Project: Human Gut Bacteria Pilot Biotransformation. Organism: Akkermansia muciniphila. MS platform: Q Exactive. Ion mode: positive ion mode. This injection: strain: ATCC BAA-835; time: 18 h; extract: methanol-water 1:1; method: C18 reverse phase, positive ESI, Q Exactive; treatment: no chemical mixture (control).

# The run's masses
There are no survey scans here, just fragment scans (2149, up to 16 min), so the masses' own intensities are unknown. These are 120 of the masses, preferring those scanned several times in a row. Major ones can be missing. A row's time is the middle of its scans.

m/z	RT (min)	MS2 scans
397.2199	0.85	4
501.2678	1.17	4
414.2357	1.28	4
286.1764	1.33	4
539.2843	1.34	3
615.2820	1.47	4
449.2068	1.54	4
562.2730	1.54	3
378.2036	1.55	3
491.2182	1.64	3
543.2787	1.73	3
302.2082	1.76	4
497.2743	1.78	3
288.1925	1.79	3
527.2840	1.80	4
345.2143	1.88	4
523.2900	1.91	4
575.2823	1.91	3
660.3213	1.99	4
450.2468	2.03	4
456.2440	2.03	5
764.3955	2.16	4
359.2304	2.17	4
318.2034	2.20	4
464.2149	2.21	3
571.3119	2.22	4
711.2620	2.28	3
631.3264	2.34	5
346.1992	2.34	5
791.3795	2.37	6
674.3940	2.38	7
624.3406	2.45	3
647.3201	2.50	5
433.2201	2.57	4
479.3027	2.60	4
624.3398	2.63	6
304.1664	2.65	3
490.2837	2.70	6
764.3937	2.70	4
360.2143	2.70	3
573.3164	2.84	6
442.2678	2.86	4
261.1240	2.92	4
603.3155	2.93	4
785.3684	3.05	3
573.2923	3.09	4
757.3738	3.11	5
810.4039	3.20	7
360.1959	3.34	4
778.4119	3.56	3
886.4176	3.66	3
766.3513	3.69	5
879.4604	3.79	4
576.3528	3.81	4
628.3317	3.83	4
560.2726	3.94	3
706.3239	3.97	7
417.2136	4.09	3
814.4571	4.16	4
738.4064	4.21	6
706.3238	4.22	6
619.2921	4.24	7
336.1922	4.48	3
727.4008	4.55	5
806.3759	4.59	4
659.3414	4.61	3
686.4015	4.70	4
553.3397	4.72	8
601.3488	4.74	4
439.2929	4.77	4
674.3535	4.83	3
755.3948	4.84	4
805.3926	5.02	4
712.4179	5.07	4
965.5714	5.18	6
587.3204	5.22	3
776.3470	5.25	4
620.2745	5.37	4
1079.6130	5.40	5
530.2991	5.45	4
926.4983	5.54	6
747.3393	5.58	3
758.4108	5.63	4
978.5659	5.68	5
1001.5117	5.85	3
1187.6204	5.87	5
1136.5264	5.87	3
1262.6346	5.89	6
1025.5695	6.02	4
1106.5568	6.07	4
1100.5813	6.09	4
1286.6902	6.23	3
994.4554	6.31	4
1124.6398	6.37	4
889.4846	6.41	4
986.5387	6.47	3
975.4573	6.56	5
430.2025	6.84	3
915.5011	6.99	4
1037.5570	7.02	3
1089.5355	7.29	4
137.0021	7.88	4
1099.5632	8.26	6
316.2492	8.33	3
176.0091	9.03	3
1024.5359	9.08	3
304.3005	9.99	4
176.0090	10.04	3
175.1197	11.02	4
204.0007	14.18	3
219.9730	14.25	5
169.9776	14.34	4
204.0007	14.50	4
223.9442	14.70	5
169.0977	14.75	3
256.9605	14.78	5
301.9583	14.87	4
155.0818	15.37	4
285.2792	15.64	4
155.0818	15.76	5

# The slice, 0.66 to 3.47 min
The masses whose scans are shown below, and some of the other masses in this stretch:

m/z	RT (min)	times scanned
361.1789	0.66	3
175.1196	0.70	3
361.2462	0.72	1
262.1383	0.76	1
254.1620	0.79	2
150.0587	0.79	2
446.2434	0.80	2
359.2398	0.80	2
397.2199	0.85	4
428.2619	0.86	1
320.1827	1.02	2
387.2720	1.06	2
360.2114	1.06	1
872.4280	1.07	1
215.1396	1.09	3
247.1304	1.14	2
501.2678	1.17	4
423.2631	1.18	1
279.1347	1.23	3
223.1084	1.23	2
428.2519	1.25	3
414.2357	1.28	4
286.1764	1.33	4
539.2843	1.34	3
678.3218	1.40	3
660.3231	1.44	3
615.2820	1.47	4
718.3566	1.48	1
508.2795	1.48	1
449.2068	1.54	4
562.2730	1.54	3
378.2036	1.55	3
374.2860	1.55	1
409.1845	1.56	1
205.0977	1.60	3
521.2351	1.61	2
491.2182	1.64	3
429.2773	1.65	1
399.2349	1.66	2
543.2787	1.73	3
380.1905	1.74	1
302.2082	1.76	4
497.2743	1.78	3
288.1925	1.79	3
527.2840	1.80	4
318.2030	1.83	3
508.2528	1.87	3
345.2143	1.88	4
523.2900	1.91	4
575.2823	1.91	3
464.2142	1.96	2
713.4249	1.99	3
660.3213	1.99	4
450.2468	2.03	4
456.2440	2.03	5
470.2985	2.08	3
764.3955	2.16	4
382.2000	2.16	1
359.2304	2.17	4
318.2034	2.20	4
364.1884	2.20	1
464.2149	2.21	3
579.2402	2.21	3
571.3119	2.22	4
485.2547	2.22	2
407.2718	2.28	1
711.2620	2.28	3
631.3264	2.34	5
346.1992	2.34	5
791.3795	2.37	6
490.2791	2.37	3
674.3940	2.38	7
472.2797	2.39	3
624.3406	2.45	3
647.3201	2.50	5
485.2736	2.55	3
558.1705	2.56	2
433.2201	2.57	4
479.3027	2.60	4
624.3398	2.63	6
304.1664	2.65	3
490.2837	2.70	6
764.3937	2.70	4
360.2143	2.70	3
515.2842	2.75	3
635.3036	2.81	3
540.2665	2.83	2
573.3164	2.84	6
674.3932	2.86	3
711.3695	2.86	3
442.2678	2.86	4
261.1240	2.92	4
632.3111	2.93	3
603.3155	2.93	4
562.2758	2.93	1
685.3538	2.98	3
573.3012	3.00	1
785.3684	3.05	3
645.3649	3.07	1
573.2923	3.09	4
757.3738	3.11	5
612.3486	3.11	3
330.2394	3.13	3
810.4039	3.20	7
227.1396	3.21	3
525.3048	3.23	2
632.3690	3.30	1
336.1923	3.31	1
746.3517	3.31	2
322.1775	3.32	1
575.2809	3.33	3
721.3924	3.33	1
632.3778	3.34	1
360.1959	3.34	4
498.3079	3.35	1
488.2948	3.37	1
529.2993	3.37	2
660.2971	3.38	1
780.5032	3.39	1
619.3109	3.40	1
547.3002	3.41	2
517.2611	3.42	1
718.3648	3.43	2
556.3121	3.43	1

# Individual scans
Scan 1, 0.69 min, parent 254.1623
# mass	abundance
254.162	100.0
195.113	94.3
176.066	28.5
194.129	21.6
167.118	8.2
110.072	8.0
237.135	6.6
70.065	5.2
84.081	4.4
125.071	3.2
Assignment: [M+H]+ of C11H19N5O2; a weak lead is Verpacamide A, NC(N)=NCCCC1NC(=O)C2CCCN2C1=O or something close to it. (p = 0.58). Likely class: Carboxylic acids and derivatives.
Assigned peaks:
  m/z 70.065 C4H8N+
  m/z 84.081 C5H10N+
  m/z 110.072 C5H8N3+
  m/z 167.118 C9H15N2O+ (C2H5N3O lost)
  m/z 194.129 C10H16N3O+ (CH4N2O lost)
  m/z 195.113 C10H15N2O2+ (CH5N3 lost)
  m/z 237.135 C11H17N4O2+ (NH3 lost)
  m/z 254.162 precursor

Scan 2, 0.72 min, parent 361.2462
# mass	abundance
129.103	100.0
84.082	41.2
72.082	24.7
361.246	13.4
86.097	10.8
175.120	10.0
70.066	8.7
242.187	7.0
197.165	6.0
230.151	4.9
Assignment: [M+H]+ of C16H32N4O5; a weak lead is Leu-Lys-Thr, CC(C)CC(N)C(=O)NC(CCCCN)C(=O)NC(C(=O)O)C(C)O or something close to it. (p = 0.51).
Assigned peaks:
  m/z 70.066 C4H8N+
  m/z 72.082 C4H10N+
  m/z 84.082 C5H10N+
  m/z 86.097 C5H12N+
  m/z 129.103 C6H13N2O+
  m/z 175.120 C6H15N4O2+
  m/z 197.165 C11H21N2O+
  m/z 230.151 C10H20N3O3+
  m/z 242.187 C12H24N3O2+
  m/z 361.246 precursor

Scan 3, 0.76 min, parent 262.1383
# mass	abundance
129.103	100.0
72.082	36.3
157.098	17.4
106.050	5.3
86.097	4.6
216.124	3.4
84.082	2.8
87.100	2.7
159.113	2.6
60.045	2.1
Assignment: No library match. Formula: undetermined. Low-mass fragments fit 157.098 C7H13N2O2+, 129.103 C6H13N2O+, 106.050 C3H8NO3+.

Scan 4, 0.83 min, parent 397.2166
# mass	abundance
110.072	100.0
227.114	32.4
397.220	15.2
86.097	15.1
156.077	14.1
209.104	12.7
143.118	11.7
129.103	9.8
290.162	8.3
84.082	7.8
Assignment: Ion formula probably C15H30N6NaO5+. Another ion of the same compound would help confirm this. (p = 0.50).
Assigned peaks:
  m/z 84.082 C5H10N+
  m/z 86.097 C5H12N+
  m/z 110.072 C5H8N3+
  m/z 129.103 C6H13N2O+
  m/z 143.118 C7H15N2O+
  m/z 156.077 C6H10N3O2+
  m/z 209.104 C9H13N4O2+
  m/z 227.114 C9H15N4O3+
  m/z 290.162 C14H20N5O2+
  m/z 397.220 precursor

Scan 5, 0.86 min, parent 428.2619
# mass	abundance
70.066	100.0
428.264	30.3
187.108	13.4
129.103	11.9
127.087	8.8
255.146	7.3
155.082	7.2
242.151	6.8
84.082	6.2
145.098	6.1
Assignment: Ion formula probably C18H34N7O5+. (p = 0.51).
Assigned peaks:
  m/z 70.066 C4H8N+
  m/z 84.082 C5H10N+
  m/z 127.087 C6H11N2O+
  m/z 129.103 C6H13N2O+
  m/z 145.098 C6H13N2O2+
  m/z 155.082 C7H11N2O2+
  m/z 187.108 C8H15N2O3+
  m/z 242.151 C11H20N3O3+
  m/z 255.146 C11H19N4O3+
  m/z 428.264 precursor

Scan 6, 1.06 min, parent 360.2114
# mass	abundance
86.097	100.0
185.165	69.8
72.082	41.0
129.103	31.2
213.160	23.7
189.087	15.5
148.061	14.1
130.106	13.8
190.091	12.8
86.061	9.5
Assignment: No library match. Formula: undetermined. Low-mass fragments fit 148.061 C5H10NO4+, 129.103 C6H13N2O+, 86.097 C5H12N+, 86.061 C4H8NO+.

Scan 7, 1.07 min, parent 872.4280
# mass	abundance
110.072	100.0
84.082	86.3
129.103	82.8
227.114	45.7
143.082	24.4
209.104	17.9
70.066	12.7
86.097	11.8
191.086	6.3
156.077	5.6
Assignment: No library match. Formula: undetermined. Low-mass fragments fit 156.077 C6H10N3O2+, 143.082 C6H11N2O2+, 129.103 C6H13N2O+, 110.072 C5H8N3+, 84.082 C5H10N+.

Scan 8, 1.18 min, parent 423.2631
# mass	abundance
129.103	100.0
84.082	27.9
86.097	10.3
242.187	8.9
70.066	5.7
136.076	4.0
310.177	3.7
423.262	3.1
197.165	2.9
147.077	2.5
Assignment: [M+H]+ of C21H34N4O5; a weak lead is Lys-Leu-Tyr, CC(C)CC(NC(=O)C(N)CCCCN)C(=O)NC(Cc1ccc(O)cc1)C(=O)O or something close to it. (p = 0.53). Likely class: Polypeptides.
Assigned peaks:
  m/z 70.066 C4H8N+
  m/z 84.082 C5H10N+
  m/z 86.097 C5H12N+
  m/z 129.103 C6H13N2O+
  m/z 136.076 C8H10NO+
  m/z 242.187 C12H24N3O2+
  m/z 423.262 precursor
Possible structures for C21H34N4O5 [M+H]+ (probability):
  0.24 Lys-Leu-Tyr, CC(C)CC(NC(=O)C(N)CCCCN)C(=O)NC(Cc1ccc(O)cc1)C(=O)O
  0.13 Lys-Ile-Tyr, CCC(C)C(NC(=O)C(N)CCCCN)C(=O)NC(Cc1ccc(O)cc1)C(=O)O
  0.11 Leu-Lys-Tyr, CC(C)CC(N)C(=O)NC(CCCCN)C(=O)NC(Cc1ccc(O)cc1)C(=O)O
  0.52 something else

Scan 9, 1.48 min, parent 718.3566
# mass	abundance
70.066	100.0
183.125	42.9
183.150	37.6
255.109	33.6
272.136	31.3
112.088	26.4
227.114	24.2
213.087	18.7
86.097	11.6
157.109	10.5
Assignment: Ion formula probably C29H52N9O10S+. (p = 0.90).
Assigned peaks:
  m/z 70.066 C4H8N+
  m/z 86.097 C5H12N+
  m/z 112.088 C5H10N3+
  m/z 157.109 C6H13N4O+
  m/z 183.125 C8H15N4O+
  m/z 183.150 C10H19N2O+
  m/z 227.114 C9H15N4O3+
  m/z 255.109 C10H15N4O4+
  m/z 272.136 C10H18N5O4+

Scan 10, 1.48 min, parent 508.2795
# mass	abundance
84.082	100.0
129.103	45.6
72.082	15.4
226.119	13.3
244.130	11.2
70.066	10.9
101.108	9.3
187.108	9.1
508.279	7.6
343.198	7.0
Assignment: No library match. Formula: undetermined. Low-mass fragments fit 129.103 C6H13N2O+, 101.108 C5H13N2+, 84.082 C5H10N+.

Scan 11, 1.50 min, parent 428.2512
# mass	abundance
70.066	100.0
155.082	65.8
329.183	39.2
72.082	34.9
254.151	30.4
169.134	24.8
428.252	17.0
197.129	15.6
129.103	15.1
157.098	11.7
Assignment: [M+H]+ of C19H33N5O6; a weak lead is CC(C)C(N)C(=O)N1CCCC1C(=O)NCC(=O)NC(C(=O)NCC(=O)O)C(C)C or something close to it. (p = 0.52). Likely class: Polypeptides. A better scan would help confirm this.
Assigned peaks:
  m/z 70.066 C4H8N+
  m/z 72.082 C4H10N+
  m/z 129.103 C6H13N2O+
  m/z 155.082 C7H11N2O2+
  m/z 157.098 C7H13N2O2+
  m/z 169.134 C9H17N2O+
  m/z 197.129 C10H17N2O2+
  m/z 254.151 C12H20N3O3+
  m/z 329.183 C14H25N4O5+ (C5H9NO lost)
  m/z 428.252 precursor

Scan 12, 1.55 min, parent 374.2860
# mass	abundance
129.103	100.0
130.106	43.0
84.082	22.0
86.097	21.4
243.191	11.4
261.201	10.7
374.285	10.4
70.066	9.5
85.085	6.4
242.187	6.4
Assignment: Likely formula C18H36N4O4 ([M+H]+, ion C18H37N4O4+). The selected precursor is its M+1 isotope peak. (p = 0.81)

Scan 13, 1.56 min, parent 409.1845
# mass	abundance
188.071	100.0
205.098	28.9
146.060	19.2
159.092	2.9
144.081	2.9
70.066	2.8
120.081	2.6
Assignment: Ion formula probably C19H30NaO8+. The call may need more than this one scan. Much of the strong signal is not assigned to this ion.

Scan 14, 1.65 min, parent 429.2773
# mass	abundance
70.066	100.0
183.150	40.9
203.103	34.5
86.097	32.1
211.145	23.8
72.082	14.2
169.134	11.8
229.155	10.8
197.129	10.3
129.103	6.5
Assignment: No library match. Formula: undetermined. Low-mass fragments fit 169.134 C9H17N2O+, 129.103 C6H13N2O+, 86.097 C5H12N+.

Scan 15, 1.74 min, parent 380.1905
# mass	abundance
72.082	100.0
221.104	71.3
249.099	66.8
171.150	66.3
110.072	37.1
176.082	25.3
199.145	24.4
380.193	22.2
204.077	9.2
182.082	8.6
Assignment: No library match. Formula: undetermined. Low-mass fragments fit 171.150 C9H19N2O+, 110.072 C5H8N3+.

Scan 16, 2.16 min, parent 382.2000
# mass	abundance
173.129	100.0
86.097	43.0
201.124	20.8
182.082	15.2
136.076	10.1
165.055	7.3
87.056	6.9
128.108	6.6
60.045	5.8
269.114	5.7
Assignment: Likely formula C18H27N3O6 ([M+H]+, ion C18H28N3O6+). (p = 0.99). Likely class: Polypeptides.
Assigned peaks:
  m/z 60.045 C2H6NO+
  m/z 86.097 C5H12N+
  m/z 87.056 C3H7N2O+
  m/z 128.108 C7H14NO+
  m/z 136.076 C8H10NO+
  m/z 165.055 C9H9O3+
  m/z 173.129 C8H17N2O2+
  m/z 182.082 C9H12NO3+
  m/z 201.124 C9H17N2O3+
  m/z 269.114 C12H17N2O5+

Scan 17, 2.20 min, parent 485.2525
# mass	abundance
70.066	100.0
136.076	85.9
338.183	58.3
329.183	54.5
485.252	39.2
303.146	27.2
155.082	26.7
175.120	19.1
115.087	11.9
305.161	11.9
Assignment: Ion formula probably C24H33N6O5+. (p = 0.68).
Assigned peaks:
  m/z 70.066 C4H8N+
  m/z 115.087 C5H11N2O+
  m/z 136.076 C8H10NO+
  m/z 155.082 C7H11N2O2+
  m/z 175.120 C6H15N4O2+
  m/z 303.146 C15H19N4O3+
  m/z 305.161 C15H21N4O3+
  m/z 329.183 C14H25N4O5+
  m/z 338.183 C15H24N5O4+
  m/z 485.252 precursor
Possible structures for C24H32N6O5 [M+H]+ (probability):
  0.41 Tyr-Arg-Phe, NC(N)=NCCCC(NC(=O)C(N)Cc1ccc(O)cc1)C(=O)NC(Cc1ccccc1)C(=O)O
  0.59 something else

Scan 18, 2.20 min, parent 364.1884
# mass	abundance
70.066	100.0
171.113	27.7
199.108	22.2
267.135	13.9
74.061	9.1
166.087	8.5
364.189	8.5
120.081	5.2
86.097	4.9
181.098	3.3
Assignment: Likely Pro-Thr-Phe, CC(O)C(NC(=O)C1CCCN1)C(=O)NC(Cc1ccccc1)C(=O)O or a close isomer (C18H25N3O5, [M+H]+). (p = 0.72).
Assigned peaks:
  m/z 70.066 C4H8N+
  m/z 74.061 C3H8NO+
  m/z 86.097 C5H12N+
  m/z 120.081 C8H10N+
  m/z 166.087 C9H12NO2+
  m/z 171.113 C8H15N2O2+
  m/z 199.108 C9H15N2O3+
  m/z 267.135 C13H19N2O4+ (C5H7NO lost)
  m/z 364.189 precursor

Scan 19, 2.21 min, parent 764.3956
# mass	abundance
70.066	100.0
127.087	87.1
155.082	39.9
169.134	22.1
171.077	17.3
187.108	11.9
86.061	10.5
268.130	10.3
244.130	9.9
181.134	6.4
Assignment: Ion formula probably C34H54N9O11+. (p = 0.58).
Assigned peaks:
  m/z 70.066 C4H8N+
  m/z 86.061 C4H8NO+
  m/z 127.087 C6H11N2O+
  m/z 155.082 C7H11N2O2+
  m/z 169.134 C9H17N2O+
  m/z 171.077 C7H11N2O3+
  m/z 181.134 C10H17N2O+
  m/z 187.108 C8H15N2O3+
  m/z 244.130 C10H18N3O4+
  m/z 268.130 C12H18N3O4+

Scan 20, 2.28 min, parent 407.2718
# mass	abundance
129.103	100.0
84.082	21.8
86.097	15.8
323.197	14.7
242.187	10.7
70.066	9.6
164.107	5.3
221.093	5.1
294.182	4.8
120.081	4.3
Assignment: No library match. Formula: undetermined. Low-mass fragments fit 164.107 C10H14NO+, 129.103 C6H13N2O+, 86.097 C5H12N+, 84.082 C5H10N+.

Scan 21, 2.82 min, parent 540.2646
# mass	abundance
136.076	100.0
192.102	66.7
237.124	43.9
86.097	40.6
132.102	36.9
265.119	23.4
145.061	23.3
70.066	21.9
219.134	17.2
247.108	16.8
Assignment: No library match. Formula: undetermined. Low-mass fragments fit 145.061 C5H9N2O3+, 136.076 C8H10NO+, 132.102 C6H14NO2+, 86.097 C5H12N+.

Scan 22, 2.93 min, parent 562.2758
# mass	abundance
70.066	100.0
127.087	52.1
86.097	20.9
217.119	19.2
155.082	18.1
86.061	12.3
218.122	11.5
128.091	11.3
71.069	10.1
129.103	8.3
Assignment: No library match. Formula: undetermined. Low-mass fragments fit 155.082 C7H11N2O2+, 129.103 C6H13N2O+, 127.087 C6H11N2O+, 86.097 C5H12N+, 86.061 C4H8NO+.

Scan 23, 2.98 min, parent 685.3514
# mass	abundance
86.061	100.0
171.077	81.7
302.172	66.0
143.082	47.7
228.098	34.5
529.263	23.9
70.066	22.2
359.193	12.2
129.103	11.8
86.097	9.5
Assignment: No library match. Formula: undetermined. Low-mass fragments fit 171.077 C7H11N2O3+, 143.082 C6H11N2O2+, 129.103 C6H13N2O+, 86.097 C5H12N+, 86.061 C4H8NO+.

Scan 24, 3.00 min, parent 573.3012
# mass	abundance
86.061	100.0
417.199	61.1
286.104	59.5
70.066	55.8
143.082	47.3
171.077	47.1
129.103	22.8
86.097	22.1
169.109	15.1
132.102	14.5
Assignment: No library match. Formula: undetermined. Low-mass fragments fit 171.077 C7H11N2O3+, 169.109 C7H13N4O+, 143.082 C6H11N2O2+, 132.102 C6H14NO2+, 129.103 C6H13N2O+, 86.097 C5H12N+, 86.061 C4H8NO+.

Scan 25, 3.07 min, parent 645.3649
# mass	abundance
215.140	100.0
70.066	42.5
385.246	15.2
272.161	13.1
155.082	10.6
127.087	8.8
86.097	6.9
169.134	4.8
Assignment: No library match. Formula: undetermined. Low-mass fragments fit 155.082 C7H11N2O2+, 127.087 C6H11N2O+, 86.097 C5H12N+.

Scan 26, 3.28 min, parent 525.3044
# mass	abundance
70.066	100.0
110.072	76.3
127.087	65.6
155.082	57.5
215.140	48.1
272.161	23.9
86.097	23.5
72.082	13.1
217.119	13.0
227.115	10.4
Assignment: Ion formula probably C24H41N6O7+. (p = 0.72).
Assigned peaks:
  m/z 70.066 C4H8N+
  m/z 72.082 C4H10N+
  m/z 86.097 C5H12N+
  m/z 110.072 C5H8N3+
  m/z 127.087 C6H11N2O+
  m/z 155.082 C7H11N2O2+
  m/z 215.140 C10H19N2O3+
  m/z 217.119 C9H17N2O4+
  m/z 227.115 C9H15N4O3+
  m/z 272.161 C12H22N3O4+

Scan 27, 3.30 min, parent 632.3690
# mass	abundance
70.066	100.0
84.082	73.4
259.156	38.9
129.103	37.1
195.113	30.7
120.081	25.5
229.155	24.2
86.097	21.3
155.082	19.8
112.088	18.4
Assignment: Ion formula probably C29H54N5O8S+. The call may need more than this one scan. (p = 0.66).
Assigned peaks:
  m/z 70.066 C4H8N+
  m/z 84.082 C5H10N+
  m/z 86.097 C5H12N+
  m/z 112.088 C5H10N3+
  m/z 120.081 C8H10N+
  m/z 129.103 C6H13N2O+
  m/z 155.082 C7H11N2O2+
  m/z 195.113 C10H15N2O2+
  m/z 229.155 C11H21N2O3+
  m/z 259.156 C14H19N4O+

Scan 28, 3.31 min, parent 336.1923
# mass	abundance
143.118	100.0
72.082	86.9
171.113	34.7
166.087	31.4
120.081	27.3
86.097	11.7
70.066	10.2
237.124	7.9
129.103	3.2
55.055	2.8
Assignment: [M+H]+ of C17H25N3O4; a weak lead is Ala-Val-Phe, CC(N)C(=O)NC(C(=O)NC(Cc1ccccc1)C(=O)O)C(C)C or something close to it. (p = 0.53). Likely class: Polypeptides.
Assigned peaks:
  m/z 70.066 C4H8N+
  m/z 72.082 C4H10N+
  m/z 86.097 C5H12N+
  m/z 120.081 C8H10N+
  m/z 143.118 C7H15N2O+
  m/z 166.087 C9H12NO2+
  m/z 171.113 C8H15N2O2+
  m/z 237.124 C12H17N2O3+ (C5H9NO lost)
Possible structures for C17H25N3O4 [M+H]+ (probability):
  0.25 Ala-Val-Phe, CC(N)C(=O)NC(C(=O)NC(Cc1ccccc1)C(=O)O)C(C)C
  0.07 Val-Ala-Phe, CC(NC(=O)C(N)C(C)C)C(=O)NC(Cc1ccccc1)C(=O)O
  0.68 something else

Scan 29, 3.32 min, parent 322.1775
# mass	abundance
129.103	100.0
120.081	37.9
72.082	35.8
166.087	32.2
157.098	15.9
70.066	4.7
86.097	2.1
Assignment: [M+H]+ of C16H23N3O4; a weak lead is Val-Gly-Phe, CC(C)C(N)C(=O)NCC(=O)NC(Cc1ccccc1)C(=O)O or something close to it. (p = 0.68). Likely class: Polypeptides.
Assigned peaks:
  m/z 70.066 C4H8N+
  m/z 72.082 C4H10N+
  m/z 120.081 C8H10N+
  m/z 129.103 C6H13N2O+
  m/z 157.098 C7H13N2O2+
  m/z 166.087 C9H12NO2+

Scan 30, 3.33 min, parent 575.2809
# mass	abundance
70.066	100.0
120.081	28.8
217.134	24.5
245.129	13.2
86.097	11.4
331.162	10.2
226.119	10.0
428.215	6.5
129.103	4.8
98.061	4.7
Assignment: Likely NC(=O)CCC(NC(=O)C1CCCN1C(=O)C1CCCN1C(=O)C(N)Cc1ccccc1)C(=O)NC(CO)C(=O)O or a close isomer (C27H38N6O8, [M+H]+). (p = 0.73). Likely class: Polypeptides.
Assigned peaks:
  m/z 70.066 C4H8N+
  m/z 86.097 C5H12N+
  m/z 98.061 C5H8NO+
  m/z 120.081 C8H10N+
  m/z 129.103 C6H13N2O+
  m/z 217.134 C13H17N2O+
  m/z 226.119 C10H16N3O3+
  m/z 245.129 C14H17N2O2+
  m/z 331.162 C13H23N4O6+
  m/z 428.215 C18H30N5O7+

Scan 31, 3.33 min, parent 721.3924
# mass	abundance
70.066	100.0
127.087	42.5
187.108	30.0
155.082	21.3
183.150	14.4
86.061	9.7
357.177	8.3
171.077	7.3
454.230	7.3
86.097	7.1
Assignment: Ion formula probably C33H53N8O10+. (p = 0.59).
Assigned peaks:
  m/z 70.066 C4H8N+
  m/z 86.061 C4H8NO+
  m/z 86.097 C5H12N+
  m/z 127.087 C6H11N2O+
  m/z 155.082 C7H11N2O2+
  m/z 171.077 C7H11N2O3+
  m/z 183.150 C10H19N2O+
  m/z 187.108 C8H15N2O3+
  m/z 454.230 C20H32N5O7+

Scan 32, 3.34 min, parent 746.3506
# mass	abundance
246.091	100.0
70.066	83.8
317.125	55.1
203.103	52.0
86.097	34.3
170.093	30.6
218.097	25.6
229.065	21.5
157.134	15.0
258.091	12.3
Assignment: Likely formula C30H51N9O11S ([M+H]+, ion C30H52N9O11S+). (p = 0.80).
Assigned peaks:
  m/z 70.066 C4H8N+
  m/z 86.097 C5H12N+
  m/z 157.134 C8H17N2O+
  m/z 170.093 C7H12N3O2+
  m/z 203.103 C8H15N2O4+
Possible structures for C30H51N9O11S [M+H]+ (probability):
  0.13 CSCCC(NC(=O)C(N)CC(N)=O)C(=O)NC(C)C(=O)NC(CC(C)C)C(=O)NC(CC(N)=O)C(=O)N1CCCC1C(=O)NC(CO)C(=O)O (in silico)
  0.87 something else

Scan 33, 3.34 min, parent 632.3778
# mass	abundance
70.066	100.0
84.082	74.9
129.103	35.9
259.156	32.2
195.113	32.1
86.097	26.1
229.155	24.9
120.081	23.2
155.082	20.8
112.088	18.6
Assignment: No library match. Formula: undetermined. Low-mass fragments fit 155.082 C7H11N2O2+, 129.103 C6H13N2O+, 120.081 C8H10N+, 112.088 C5H10N3+, 86.097 C5H12N+, 84.082 C5H10N+.

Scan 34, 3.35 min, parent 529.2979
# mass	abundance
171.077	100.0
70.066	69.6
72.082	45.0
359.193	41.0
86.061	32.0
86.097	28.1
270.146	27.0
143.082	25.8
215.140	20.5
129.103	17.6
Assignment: Likely formula C23H40N6O8 ([M+H]+, ion C23H41N6O8+). (p = 0.88). Likely class: Carboxylic acids and derivatives.
Assigned peaks:
  m/z 70.066 C4H8N+
  m/z 72.082 C4H10N+
  m/z 86.061 C4H8NO+
  m/z 86.097 C5H12N+
  m/z 129.103 C6H13N2O+
  m/z 143.082 C6H11N2O2+
  m/z 171.077 C7H11N2O3+
  m/z 215.140 C10H19N2O3+
  m/z 270.146 C12H20N3O4+
  m/z 359.193 C15H27N4O6+

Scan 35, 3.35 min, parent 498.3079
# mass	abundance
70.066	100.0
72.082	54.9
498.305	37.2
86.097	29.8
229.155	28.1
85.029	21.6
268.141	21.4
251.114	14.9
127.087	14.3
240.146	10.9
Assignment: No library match. Formula: undetermined. Low-mass fragments fit 127.087 C6H11N2O+, 86.097 C5H12N+, 85.029 C4H5O2+.

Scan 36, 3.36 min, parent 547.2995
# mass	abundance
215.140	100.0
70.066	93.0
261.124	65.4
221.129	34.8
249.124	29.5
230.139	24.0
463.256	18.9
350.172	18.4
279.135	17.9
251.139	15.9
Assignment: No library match. Formula: undetermined.

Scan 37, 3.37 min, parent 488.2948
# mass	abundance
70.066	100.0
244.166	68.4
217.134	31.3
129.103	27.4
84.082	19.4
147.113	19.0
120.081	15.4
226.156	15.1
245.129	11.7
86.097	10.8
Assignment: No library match. Formula: undetermined. Low-mass fragments fit 147.113 C6H15N2O2+, 129.103 C6H13N2O+, 120.081 C8H10N+, 86.097 C5H12N+, 84.082 C5H10N+.

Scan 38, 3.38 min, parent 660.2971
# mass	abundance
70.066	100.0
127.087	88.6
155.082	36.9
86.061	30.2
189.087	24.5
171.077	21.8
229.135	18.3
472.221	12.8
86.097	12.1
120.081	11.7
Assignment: Ion formula probably C30H42N7O10+. (p = 0.59).
Assigned peaks:
  m/z 70.066 C4H8N+
  m/z 86.061 C4H8NO+
  m/z 86.097 C5H12N+
  m/z 120.081 C8H10N+
  m/z 127.087 C6H11N2O+
  m/z 155.082 C7H11N2O2+
  m/z 171.077 C7H11N2O3+
  m/z 189.087 C7H13N2O4+
  m/z 229.135 C14H17N2O+

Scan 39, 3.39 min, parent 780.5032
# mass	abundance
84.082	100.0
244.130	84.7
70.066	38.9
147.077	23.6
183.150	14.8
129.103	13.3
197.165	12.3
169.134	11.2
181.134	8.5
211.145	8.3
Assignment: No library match. Formula: undetermined. Low-mass fragments fit 169.134 C9H17N2O+, 147.077 C5H11N2O3+, 129.103 C6H13N2O+, 84.082 C5H10N+.

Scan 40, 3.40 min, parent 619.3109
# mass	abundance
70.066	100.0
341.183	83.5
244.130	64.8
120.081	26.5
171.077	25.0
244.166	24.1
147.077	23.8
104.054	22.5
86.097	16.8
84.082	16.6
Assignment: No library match. Formula: undetermined. Low-mass fragments fit 171.077 C7H11N2O3+, 147.077 C5H11N2O3+, 120.081 C8H10N+, 86.097 C5H12N+, 84.082 C5H10N+.

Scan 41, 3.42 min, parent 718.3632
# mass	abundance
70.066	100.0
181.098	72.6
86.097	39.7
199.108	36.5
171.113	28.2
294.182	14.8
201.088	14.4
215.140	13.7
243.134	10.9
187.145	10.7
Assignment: Likely formula C30H51N7O13 ([M+H]+, ion C30H52N7O13+). (p = 0.76).
Assigned peaks:
  m/z 70.066 C4H8N+
  m/z 86.097 C5H12N+
  m/z 171.113 C8H15N2O2+
  m/z 181.098 C9H13N2O2+
  m/z 187.145 C9H19N2O2+
  m/z 199.108 C9H15N2O3+
  m/z 201.088 C8H13N2O4+
  m/z 215.140 C10H19N2O3+
  m/z 243.134 C11H19N2O4+
  m/z 294.182 C15H24N3O3+

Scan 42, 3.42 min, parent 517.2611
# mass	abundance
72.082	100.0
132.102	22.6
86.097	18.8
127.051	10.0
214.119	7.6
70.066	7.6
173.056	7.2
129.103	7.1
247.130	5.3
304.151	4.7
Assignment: Likely formula C21H36N6O9 ([M+H]+, ion C21H37N6O9+). (p = 0.85).
Assigned peaks:
  m/z 70.066 C4H8N+
  m/z 72.082 C4H10N+
  m/z 86.097 C5H12N+
  m/z 127.051 C5H7N2O2+
  m/z 129.103 C6H13N2O+
  m/z 132.102 C6H14NO2+
  m/z 173.056 C6H9N2O4+
  m/z 214.119 C9H16N3O3+
  m/z 247.130 C10H19N2O5+
  m/z 304.151 C12H22N3O6+

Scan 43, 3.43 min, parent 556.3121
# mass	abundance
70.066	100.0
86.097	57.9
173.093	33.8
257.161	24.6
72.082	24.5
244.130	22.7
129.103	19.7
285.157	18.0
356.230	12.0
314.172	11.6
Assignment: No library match. Formula: undetermined. Low-mass fragments fit 173.093 C7H13N2O3+, 129.103 C6H13N2O+, 86.097 C5H12N+.

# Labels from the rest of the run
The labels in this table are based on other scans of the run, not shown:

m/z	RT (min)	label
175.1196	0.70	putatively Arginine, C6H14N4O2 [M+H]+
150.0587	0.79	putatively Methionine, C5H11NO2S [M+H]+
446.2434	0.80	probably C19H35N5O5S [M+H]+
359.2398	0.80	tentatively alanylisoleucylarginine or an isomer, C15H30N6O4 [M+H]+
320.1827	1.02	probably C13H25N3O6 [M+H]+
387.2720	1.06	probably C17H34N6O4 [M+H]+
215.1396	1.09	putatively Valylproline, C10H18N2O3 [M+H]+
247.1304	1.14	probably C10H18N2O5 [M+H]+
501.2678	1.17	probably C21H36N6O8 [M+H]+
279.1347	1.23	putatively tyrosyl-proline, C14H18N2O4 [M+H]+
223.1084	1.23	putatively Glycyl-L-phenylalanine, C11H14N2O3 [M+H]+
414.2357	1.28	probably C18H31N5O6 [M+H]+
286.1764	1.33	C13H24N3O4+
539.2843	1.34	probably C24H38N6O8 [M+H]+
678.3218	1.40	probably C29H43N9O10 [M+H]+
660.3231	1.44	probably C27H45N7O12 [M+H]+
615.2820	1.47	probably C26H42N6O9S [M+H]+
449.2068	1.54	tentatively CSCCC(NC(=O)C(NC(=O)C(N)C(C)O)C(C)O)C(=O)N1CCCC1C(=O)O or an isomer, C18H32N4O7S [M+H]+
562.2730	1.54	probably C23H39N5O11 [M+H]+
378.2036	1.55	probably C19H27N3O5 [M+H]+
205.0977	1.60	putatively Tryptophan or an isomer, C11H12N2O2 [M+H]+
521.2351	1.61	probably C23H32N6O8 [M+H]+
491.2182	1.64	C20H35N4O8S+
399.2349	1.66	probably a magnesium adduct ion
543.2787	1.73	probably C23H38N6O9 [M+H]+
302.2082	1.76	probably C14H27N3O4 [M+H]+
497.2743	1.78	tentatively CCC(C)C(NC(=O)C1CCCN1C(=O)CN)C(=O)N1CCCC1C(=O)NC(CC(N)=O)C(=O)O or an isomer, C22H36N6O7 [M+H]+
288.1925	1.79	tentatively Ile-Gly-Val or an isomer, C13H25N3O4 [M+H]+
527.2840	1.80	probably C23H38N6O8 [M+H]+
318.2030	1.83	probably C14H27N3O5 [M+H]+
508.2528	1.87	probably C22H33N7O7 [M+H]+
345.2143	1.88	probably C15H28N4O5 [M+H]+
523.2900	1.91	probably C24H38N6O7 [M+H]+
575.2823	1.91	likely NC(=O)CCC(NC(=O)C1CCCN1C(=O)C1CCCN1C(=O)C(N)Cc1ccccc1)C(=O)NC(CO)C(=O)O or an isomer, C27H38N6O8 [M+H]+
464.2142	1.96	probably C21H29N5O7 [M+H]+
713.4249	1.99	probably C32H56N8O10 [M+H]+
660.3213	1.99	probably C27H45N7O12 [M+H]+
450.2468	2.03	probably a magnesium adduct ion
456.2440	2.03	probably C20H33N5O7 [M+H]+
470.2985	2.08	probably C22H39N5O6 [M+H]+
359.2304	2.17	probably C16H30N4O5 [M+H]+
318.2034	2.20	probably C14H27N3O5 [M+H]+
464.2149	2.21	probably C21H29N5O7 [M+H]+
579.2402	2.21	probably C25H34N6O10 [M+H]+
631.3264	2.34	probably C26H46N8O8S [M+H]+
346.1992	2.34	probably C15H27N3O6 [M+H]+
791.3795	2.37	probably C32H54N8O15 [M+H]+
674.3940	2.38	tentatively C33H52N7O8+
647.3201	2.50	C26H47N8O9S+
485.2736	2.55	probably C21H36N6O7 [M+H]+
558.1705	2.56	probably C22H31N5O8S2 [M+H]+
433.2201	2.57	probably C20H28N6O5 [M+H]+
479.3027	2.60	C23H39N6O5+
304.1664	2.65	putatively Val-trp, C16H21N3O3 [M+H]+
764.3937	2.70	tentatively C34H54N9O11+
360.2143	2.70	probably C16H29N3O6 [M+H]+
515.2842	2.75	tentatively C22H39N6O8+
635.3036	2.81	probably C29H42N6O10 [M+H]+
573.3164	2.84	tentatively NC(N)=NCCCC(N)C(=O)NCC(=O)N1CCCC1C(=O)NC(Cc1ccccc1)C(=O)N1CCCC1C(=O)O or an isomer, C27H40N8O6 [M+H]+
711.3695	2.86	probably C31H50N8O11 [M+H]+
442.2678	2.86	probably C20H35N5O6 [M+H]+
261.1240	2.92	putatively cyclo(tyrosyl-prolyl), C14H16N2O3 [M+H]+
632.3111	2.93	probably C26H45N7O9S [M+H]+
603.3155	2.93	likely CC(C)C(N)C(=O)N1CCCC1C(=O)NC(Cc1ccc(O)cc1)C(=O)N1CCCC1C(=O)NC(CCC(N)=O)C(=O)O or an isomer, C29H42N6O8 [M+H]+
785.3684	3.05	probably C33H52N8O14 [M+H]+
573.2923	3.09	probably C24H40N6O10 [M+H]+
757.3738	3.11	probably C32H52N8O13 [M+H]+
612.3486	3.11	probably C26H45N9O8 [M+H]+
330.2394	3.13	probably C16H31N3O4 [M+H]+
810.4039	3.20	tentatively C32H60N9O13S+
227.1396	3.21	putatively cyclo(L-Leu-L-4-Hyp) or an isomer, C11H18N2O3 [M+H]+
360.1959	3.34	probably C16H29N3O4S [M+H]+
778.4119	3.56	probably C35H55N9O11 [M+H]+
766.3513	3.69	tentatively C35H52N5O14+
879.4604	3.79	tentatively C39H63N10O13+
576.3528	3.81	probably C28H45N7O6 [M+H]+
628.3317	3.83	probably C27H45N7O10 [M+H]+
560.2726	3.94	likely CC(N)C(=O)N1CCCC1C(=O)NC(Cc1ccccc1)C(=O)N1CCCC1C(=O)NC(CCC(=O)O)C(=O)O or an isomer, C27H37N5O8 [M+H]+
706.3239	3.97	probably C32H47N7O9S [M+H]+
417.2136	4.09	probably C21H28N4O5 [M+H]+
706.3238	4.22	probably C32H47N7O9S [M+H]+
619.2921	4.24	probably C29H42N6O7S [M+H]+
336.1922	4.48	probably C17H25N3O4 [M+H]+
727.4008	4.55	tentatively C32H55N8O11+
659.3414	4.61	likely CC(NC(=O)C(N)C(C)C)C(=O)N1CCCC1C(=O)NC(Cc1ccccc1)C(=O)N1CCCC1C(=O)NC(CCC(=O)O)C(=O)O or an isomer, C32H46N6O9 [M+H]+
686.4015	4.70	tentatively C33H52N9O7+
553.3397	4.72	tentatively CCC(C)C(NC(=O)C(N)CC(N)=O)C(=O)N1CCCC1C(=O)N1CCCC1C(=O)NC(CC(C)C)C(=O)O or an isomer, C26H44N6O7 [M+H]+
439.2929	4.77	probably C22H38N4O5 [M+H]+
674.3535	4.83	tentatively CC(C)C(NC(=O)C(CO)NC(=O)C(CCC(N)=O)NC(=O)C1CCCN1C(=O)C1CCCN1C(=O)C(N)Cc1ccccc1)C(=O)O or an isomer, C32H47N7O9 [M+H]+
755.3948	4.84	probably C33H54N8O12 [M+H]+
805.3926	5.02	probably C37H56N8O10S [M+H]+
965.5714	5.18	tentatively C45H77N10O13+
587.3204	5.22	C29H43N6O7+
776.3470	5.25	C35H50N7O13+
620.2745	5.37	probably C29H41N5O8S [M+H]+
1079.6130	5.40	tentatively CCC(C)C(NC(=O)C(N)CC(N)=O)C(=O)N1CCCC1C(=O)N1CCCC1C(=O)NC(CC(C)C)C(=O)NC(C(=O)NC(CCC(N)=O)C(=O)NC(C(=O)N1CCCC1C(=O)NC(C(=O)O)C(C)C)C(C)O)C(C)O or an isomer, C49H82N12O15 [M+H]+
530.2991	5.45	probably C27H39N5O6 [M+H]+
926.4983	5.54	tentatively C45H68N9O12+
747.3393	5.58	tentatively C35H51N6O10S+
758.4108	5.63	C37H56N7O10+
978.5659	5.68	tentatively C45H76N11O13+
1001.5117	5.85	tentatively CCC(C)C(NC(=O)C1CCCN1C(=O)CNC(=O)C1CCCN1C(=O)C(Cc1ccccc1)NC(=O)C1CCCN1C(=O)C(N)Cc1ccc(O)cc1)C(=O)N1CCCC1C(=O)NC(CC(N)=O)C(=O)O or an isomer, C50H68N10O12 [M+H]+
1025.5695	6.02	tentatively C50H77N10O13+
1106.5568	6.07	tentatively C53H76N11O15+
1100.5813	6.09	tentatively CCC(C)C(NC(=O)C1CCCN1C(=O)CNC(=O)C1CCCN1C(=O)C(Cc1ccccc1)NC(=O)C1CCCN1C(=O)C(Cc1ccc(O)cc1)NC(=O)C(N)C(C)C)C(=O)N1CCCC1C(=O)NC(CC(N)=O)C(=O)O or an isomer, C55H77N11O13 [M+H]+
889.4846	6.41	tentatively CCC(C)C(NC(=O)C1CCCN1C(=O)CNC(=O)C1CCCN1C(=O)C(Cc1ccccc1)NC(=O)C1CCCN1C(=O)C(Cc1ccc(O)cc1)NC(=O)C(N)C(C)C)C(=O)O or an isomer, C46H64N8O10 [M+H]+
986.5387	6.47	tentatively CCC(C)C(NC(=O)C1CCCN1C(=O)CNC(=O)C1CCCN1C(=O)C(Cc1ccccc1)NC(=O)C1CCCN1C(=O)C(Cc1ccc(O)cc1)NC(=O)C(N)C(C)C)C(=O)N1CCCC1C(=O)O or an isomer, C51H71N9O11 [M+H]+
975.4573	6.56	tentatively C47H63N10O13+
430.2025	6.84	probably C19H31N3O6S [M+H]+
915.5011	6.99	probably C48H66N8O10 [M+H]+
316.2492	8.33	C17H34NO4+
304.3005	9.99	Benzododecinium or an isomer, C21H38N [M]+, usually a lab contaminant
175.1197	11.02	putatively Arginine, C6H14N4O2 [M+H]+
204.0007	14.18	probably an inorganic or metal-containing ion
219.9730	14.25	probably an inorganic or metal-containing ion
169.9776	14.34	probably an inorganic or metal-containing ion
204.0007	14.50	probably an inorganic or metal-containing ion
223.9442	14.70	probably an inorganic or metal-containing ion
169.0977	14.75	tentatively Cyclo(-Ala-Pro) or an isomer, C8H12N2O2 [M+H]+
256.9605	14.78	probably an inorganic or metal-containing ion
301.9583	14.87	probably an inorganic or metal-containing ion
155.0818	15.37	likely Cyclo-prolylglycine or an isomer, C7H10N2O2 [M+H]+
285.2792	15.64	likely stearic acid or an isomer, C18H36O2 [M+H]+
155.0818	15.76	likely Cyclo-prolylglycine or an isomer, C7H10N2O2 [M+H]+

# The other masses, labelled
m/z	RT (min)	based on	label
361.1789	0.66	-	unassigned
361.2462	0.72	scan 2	tentatively Leu-Lys-Thr or an isomer, C16H32N4O5 [M+H]+
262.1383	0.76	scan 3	unassigned
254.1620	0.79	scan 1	tentatively Verpacamide A or an isomer, C11H19N5O2 [M+H]+
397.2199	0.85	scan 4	tentatively C15H30N6NaO5+
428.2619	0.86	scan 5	tentatively C18H34N7O5+
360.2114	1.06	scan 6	unassigned
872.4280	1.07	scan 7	unassigned
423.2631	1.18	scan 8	tentatively Lys-Leu-Tyr or an isomer, C21H34N4O5 [M+H]+
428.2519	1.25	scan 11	tentatively CC(C)C(N)C(=O)N1CCCC1C(=O)NCC(=O)NC(C(=O)NCC(=O)O)C(C)C or an isomer, C19H33N5O6 [M+H]+
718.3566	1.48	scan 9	tentatively C29H52N9O10S+
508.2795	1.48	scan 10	unassigned
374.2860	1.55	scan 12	perhaps an isotope peak of C18H37N4O4+
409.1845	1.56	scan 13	tentatively C19H30NaO8+ (the spectrum may be mixed)
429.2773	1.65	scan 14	unassigned
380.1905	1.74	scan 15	unassigned
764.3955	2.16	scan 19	tentatively C34H54N9O11+
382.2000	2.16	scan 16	probably C18H27N3O6 [M+H]+
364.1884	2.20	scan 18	likely Pro-Thr-Phe or an isomer, C18H25N3O5 [M+H]+
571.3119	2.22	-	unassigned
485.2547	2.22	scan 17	tentatively C24H33N6O5+
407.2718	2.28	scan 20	unassigned
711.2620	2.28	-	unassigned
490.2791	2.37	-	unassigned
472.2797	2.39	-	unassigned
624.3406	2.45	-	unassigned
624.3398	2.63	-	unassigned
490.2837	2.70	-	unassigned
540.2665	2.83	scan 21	unassigned
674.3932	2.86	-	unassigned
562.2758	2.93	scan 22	unassigned
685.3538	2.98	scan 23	unassigned
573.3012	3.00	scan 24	unassigned
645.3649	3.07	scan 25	unassigned
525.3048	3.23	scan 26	tentatively C24H41N6O7+
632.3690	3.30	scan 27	tentatively C29H54N5O8S+
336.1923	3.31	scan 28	tentatively Ala-Val-Phe or an isomer, C17H25N3O4 [M+H]+
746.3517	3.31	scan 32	probably C30H51N9O11S [M+H]+
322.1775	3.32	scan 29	tentatively Val-Gly-Phe or an isomer, C16H23N3O4 [M+H]+
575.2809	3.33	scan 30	likely NC(=O)CCC(NC(=O)C1CCCN1C(=O)C1CCCN1C(=O)C(N)Cc1ccccc1)C(=O)NC(CO)C(=O)O or an isomer, C27H38N6O8 [M+H]+
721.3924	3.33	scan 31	tentatively C33H53N8O10+
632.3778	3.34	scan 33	unassigned
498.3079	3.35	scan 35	unassigned
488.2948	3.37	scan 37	unassigned
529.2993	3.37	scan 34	probably C23H40N6O8 [M+H]+
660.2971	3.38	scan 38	tentatively C30H42N7O10+
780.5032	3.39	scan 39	unassigned
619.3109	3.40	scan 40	unassigned
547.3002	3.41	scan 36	unassigned
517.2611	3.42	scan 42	probably C21H36N6O9 [M+H]+
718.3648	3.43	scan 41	probably C30H51N7O13 [M+H]+
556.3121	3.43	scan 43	unassigned
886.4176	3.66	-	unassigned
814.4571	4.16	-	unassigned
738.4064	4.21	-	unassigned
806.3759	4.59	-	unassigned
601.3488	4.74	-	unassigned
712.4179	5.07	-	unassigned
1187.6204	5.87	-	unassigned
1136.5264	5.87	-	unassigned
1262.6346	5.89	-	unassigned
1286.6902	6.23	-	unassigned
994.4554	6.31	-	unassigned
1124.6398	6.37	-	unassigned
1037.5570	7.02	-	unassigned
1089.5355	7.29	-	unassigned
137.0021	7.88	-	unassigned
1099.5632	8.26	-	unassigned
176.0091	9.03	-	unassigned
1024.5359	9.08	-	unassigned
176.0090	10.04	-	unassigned